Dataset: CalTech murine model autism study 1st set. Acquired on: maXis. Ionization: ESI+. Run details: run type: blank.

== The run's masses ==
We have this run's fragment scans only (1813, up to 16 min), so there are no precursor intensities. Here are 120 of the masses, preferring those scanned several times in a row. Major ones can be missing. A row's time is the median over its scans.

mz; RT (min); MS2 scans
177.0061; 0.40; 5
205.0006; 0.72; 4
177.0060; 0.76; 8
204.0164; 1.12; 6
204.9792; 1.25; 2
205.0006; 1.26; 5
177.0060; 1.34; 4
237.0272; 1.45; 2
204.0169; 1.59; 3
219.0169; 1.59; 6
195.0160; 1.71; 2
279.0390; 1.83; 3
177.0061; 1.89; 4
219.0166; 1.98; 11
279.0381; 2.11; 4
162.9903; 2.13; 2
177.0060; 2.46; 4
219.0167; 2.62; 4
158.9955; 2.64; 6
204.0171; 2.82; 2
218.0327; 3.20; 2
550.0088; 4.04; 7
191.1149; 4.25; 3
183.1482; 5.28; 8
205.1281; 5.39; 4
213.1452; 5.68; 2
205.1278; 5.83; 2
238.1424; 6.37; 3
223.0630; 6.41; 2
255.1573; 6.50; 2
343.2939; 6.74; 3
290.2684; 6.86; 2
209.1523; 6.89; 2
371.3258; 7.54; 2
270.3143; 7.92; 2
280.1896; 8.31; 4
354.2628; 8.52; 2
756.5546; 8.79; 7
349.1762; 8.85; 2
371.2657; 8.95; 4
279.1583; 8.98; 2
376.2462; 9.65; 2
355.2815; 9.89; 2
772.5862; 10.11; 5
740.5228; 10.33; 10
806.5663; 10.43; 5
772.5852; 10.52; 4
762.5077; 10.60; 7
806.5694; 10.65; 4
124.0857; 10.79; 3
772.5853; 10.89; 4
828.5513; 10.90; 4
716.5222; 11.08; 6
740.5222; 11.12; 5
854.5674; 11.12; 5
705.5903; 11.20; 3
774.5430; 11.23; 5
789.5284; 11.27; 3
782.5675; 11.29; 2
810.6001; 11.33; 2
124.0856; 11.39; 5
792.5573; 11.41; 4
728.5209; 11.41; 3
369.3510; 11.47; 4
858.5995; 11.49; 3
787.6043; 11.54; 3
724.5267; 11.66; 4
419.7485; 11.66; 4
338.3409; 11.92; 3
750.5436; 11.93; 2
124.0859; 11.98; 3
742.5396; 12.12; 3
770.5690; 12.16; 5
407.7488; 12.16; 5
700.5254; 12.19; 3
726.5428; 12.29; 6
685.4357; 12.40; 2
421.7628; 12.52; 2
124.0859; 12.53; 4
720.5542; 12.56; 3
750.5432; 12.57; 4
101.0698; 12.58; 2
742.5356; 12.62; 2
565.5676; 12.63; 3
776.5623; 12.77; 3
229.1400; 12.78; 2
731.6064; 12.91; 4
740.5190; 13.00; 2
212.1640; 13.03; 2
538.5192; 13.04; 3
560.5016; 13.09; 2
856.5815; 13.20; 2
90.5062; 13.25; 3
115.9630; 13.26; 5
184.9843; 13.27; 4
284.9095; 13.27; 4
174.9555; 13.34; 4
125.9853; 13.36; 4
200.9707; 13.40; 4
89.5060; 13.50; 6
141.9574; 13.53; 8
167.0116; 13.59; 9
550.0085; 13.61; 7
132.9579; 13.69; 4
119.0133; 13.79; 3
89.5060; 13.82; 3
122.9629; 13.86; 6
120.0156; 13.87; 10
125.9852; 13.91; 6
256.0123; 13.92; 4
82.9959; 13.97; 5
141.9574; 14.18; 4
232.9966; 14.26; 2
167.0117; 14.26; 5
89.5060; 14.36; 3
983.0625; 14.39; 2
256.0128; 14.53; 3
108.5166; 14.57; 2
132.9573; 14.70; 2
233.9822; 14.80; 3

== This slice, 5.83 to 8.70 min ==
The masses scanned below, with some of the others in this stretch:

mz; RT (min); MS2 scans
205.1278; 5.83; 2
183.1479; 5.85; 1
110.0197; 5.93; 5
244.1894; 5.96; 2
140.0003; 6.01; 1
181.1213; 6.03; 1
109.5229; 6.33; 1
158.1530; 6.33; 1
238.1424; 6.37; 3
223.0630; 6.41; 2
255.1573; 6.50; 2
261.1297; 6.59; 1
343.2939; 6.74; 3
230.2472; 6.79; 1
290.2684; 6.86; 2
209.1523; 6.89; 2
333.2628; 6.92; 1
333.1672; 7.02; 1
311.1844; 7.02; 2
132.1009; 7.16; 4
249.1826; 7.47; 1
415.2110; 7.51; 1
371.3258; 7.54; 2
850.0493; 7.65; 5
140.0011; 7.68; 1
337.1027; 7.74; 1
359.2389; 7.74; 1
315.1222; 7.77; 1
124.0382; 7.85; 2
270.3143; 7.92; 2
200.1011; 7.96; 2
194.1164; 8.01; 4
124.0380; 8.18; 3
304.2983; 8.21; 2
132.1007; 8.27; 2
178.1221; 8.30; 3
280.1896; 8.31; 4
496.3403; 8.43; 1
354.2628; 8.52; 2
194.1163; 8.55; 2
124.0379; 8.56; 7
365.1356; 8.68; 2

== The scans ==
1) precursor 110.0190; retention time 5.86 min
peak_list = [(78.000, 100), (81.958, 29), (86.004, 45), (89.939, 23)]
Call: Reads as inorganic or metal-containing ion. A better scan would help confirm this.

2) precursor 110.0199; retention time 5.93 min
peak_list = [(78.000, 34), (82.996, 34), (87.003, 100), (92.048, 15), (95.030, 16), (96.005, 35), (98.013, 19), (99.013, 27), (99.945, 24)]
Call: Reads as inorganic or metal-containing ion. A better scan would help confirm this.

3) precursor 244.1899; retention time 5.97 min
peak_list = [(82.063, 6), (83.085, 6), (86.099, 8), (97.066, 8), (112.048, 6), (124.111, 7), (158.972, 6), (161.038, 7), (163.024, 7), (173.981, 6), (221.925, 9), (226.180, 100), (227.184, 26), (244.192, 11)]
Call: C13H26NO3+; most likely C13H25NO3 as [M+H]+. No structure assigned.
Peak assignments:
  83.085 = C6H11+
  97.066 = C6H9O+
  124.111 = C8H14N+
  226.180 = C13H24NO2+ (loss of H2O)
  244.192 = C13H26NO3+ (precursor)

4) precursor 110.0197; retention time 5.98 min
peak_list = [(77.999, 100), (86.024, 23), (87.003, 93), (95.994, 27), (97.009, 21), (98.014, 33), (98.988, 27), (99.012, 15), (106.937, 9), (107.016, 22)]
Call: Reads as inorganic or metal-containing ion. A better scan would help confirm this.

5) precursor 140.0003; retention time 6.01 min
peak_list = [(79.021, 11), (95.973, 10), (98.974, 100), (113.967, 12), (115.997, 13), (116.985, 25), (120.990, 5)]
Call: Reads as inorganic or metal-containing ion.

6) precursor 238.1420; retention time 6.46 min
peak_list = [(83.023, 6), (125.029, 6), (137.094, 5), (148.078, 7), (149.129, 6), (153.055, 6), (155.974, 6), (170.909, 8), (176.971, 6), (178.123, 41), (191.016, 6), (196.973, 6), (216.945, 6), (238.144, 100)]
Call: Tentative composition C13H20NO3+. A better scan would help confirm this.

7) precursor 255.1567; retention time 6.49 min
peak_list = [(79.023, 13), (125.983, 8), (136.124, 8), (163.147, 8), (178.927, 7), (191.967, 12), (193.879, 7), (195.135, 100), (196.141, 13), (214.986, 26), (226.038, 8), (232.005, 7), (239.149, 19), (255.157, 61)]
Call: Composition C12H24NaO4+; not identified further.
Peak assignments:
  163.147 = C12H19+
  195.135 = C10H20NaO2+ (loss of C2H4O2)
  255.157 = C12H24NaO4+ (precursor)

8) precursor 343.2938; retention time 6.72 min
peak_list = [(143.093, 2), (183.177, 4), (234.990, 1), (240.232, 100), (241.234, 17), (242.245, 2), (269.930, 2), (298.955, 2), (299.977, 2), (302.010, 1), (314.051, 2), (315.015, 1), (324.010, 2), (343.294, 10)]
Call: Composition C19H39N2O3+; not identified further. A better scan would help confirm this.
Peak assignments:
  240.232 = C15H30NO+
  343.294 = C19H39N2O3+ (precursor)

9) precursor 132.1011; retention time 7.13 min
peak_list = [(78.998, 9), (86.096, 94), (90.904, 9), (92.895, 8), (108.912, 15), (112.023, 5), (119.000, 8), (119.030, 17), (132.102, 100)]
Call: C6H14NO2+; most likely C6H13NO2 as [M+H]+. No structure assigned.
Peak assignments:
  86.096 = C5H12N+ (loss of CH2O2)
  132.102 = C6H14NO2+ (precursor)
Candidates for C6H13NO2 [M+H]+, with the chance of each:
  18% Isoleucine, CCC(C)C(N)C(=O)O
  4% Leucine, CC(C)CC(N)C(=O)O
  78% none of these

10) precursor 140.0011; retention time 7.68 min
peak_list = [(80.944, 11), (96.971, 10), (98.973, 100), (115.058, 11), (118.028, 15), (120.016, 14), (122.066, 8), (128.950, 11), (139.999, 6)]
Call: Tentative formulas, best first: C5H3ClN3+, score 0.66. The first would be C5H2ClN3 as [M+H]+.

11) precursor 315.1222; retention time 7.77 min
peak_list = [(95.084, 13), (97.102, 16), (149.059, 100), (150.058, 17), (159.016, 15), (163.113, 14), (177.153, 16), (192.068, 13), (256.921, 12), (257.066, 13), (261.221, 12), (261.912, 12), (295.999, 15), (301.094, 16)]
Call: C18H19O5+; most likely C18H18O5 as [M+H]+. No structure assigned. Much of the strong signal is not assigned to this ion.

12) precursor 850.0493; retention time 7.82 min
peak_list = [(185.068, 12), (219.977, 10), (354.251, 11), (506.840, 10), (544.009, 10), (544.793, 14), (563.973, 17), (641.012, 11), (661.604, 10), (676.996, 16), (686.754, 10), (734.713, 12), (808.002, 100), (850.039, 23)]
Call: Precursor loses C3H6 to 808.002.

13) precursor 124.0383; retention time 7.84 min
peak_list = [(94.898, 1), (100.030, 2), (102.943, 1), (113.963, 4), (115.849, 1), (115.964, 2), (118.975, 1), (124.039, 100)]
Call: Tentative composition C6H6NO2+. A better scan would help confirm this.

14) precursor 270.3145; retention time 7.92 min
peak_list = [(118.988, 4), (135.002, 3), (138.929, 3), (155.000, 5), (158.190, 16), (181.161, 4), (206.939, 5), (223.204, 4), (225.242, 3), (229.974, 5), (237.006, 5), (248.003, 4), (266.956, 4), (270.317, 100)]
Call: Tentative composition C18H40N+.

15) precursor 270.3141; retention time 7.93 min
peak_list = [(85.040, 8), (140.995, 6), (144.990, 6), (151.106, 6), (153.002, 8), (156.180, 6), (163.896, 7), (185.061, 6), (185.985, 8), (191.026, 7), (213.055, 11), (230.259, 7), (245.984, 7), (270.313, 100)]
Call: Tentative composition C18H40N+. A better scan would help confirm this.

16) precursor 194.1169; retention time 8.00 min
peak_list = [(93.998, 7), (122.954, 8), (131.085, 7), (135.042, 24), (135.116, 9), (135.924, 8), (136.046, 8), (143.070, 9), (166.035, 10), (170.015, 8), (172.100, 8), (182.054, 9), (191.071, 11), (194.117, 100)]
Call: Tentative composition C11H16NO2+.

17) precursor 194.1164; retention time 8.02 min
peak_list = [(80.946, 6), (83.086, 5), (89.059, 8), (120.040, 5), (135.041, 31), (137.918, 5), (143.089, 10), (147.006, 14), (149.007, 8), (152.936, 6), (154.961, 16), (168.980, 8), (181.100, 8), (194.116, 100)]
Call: Tentative composition C11H16NO2+. A better scan would help confirm this.

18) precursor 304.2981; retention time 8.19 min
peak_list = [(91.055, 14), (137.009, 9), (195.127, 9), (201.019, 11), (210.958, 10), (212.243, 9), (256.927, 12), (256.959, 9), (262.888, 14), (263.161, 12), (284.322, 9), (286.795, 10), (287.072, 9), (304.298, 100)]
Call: Tentative composition C21H38N+. A better scan would help confirm this.

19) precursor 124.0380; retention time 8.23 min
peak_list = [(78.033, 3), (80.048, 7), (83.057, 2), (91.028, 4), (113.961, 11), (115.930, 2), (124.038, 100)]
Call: Precursor loses CO2 to 80.048, CH2O2 to 78.033.

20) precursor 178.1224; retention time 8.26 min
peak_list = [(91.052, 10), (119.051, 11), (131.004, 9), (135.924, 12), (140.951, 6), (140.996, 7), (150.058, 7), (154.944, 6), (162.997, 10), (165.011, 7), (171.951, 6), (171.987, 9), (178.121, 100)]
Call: Tentative composition C11H16NO+.

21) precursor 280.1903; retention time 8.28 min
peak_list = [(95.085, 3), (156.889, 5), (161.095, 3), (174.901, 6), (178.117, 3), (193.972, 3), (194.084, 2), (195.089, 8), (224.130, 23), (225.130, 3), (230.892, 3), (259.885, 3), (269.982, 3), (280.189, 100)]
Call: C16H26NO3+; most likely C16H25NO3 as [M+H]+. No structure assigned.

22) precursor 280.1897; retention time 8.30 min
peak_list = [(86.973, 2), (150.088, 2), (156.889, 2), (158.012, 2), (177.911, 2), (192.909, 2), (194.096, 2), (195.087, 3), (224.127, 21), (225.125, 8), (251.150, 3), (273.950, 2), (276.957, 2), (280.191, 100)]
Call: C16H26NO3+; most likely C16H25NO3 as [M+H]+. No structure assigned.
Peak assignments:
  224.127 = C12H18NO3+ (loss of C4H8)
  251.150 = C14H21NO3+•
  280.191 = C16H26NO3+ (precursor)

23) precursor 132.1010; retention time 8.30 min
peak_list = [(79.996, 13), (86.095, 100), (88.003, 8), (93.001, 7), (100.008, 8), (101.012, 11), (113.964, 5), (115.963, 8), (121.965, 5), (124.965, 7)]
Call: C6H14NO2+; most likely C6H13NO2 as [M+H]+. No structure assigned.
Peak assignments:
  86.095 = C5H12N+ (loss of CH2O2)
Candidates for C6H13NO2 [M+H]+, with the chance of each:
  18% Isoleucine, CCC(C)C(N)C(=O)O
  4% Leucine, CC(C)CC(N)C(=O)O
  78% none of these

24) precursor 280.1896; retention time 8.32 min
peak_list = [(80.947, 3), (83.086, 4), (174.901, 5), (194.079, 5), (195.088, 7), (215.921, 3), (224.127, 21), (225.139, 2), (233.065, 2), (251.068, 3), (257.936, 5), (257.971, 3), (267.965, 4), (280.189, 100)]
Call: Tentative composition C16H26NO3+.

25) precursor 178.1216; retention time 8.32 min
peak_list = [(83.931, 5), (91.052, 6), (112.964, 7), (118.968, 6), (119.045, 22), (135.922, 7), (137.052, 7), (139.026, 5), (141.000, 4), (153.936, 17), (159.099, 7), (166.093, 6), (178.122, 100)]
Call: Composition C11H16NO+; not identified further. A better scan would help confirm this.

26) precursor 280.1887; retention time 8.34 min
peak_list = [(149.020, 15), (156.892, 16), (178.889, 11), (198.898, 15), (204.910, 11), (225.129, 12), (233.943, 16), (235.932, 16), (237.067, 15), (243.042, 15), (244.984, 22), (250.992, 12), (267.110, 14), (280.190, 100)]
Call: Tentative composition C16H26NO3+. A better scan would help confirm this. Much of the strong signal is not assigned to this ion.

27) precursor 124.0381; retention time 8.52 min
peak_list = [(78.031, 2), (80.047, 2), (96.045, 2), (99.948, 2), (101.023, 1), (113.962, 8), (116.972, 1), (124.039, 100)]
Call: Precursor loses CH2O2 to 78.031.

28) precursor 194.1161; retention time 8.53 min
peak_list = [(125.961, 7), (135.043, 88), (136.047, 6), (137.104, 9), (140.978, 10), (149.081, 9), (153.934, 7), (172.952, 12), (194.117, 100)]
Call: Composition C11H16NO2+; not identified further. A better scan would help confirm this.
Peak assignments:
  135.043 = C8H7O2+ (loss of C3H9N)
  194.117 = C11H16NO2+ (precursor)

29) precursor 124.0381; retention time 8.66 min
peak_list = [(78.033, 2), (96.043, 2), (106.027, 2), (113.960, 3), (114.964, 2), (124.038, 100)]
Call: Tentative composition C6H6NO2+. A better scan would help confirm this.

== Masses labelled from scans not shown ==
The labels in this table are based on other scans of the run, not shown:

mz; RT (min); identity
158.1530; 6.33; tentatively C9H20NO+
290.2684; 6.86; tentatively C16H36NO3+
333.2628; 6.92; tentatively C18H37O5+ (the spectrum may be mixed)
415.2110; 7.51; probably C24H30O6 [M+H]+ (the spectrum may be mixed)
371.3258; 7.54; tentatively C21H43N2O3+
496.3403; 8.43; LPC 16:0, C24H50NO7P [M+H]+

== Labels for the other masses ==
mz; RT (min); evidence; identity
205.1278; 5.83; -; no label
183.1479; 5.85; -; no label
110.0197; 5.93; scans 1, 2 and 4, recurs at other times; probably an inorganic or metal-containing ion (perhaps background, or a peak's tail)
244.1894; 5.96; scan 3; probably C13H25NO3 [M+H]+
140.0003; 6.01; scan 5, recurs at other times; probably an inorganic or metal-containing ion (perhaps background, or a peak's tail)
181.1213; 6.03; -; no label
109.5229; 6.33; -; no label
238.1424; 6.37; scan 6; tentatively C13H20NO3+
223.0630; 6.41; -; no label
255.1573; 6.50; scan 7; C12H24NaO4+
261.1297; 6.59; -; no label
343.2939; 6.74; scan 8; probably C19H39N2O3+
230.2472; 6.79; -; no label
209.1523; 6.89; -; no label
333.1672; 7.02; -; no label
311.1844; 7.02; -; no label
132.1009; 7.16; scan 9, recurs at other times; probably C6H13NO2 [M+H]+ (perhaps background, or a peak's tail)
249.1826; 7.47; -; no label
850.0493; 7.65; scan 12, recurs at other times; no label (perhaps background, or a peak's tail)
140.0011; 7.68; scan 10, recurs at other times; no label (perhaps background, or a peak's tail)
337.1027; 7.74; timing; probably [M+Na]+ of the molecule that gives 315.1222 (C18H18O5)
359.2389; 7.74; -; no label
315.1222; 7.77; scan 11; probably C18H18O5 [M+H]+ (the spectrum may be mixed)
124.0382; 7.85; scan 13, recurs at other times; tentatively C6H6NO2+ (perhaps background, or a peak's tail)
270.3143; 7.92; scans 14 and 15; tentatively C18H40N+
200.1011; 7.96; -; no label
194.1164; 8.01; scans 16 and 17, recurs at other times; tentatively C11H16NO2+ (perhaps background, or a peak's tail)
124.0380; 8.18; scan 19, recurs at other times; no label (perhaps background, or a peak's tail)
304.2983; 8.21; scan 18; tentatively C21H38N+
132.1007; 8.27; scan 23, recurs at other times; probably C6H13NO2 [M+H]+ (perhaps background, or a peak's tail)
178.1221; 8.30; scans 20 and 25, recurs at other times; tentatively C11H16NO+ (perhaps background, or a peak's tail)
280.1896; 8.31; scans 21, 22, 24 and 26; probably C16H25NO3 [M+H]+
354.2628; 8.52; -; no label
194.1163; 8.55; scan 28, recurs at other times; probably C11H16NO2+ (perhaps background, or a peak's tail)
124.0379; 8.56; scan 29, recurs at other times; tentatively C6H6NO2+ (perhaps background, or a peak's tail)
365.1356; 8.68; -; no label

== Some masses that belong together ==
- At 7.77 min, 2 masses probably come from one molecule, C18H18O5: 315.1222 [M+H]+ and 337.1027 [M+Na]+.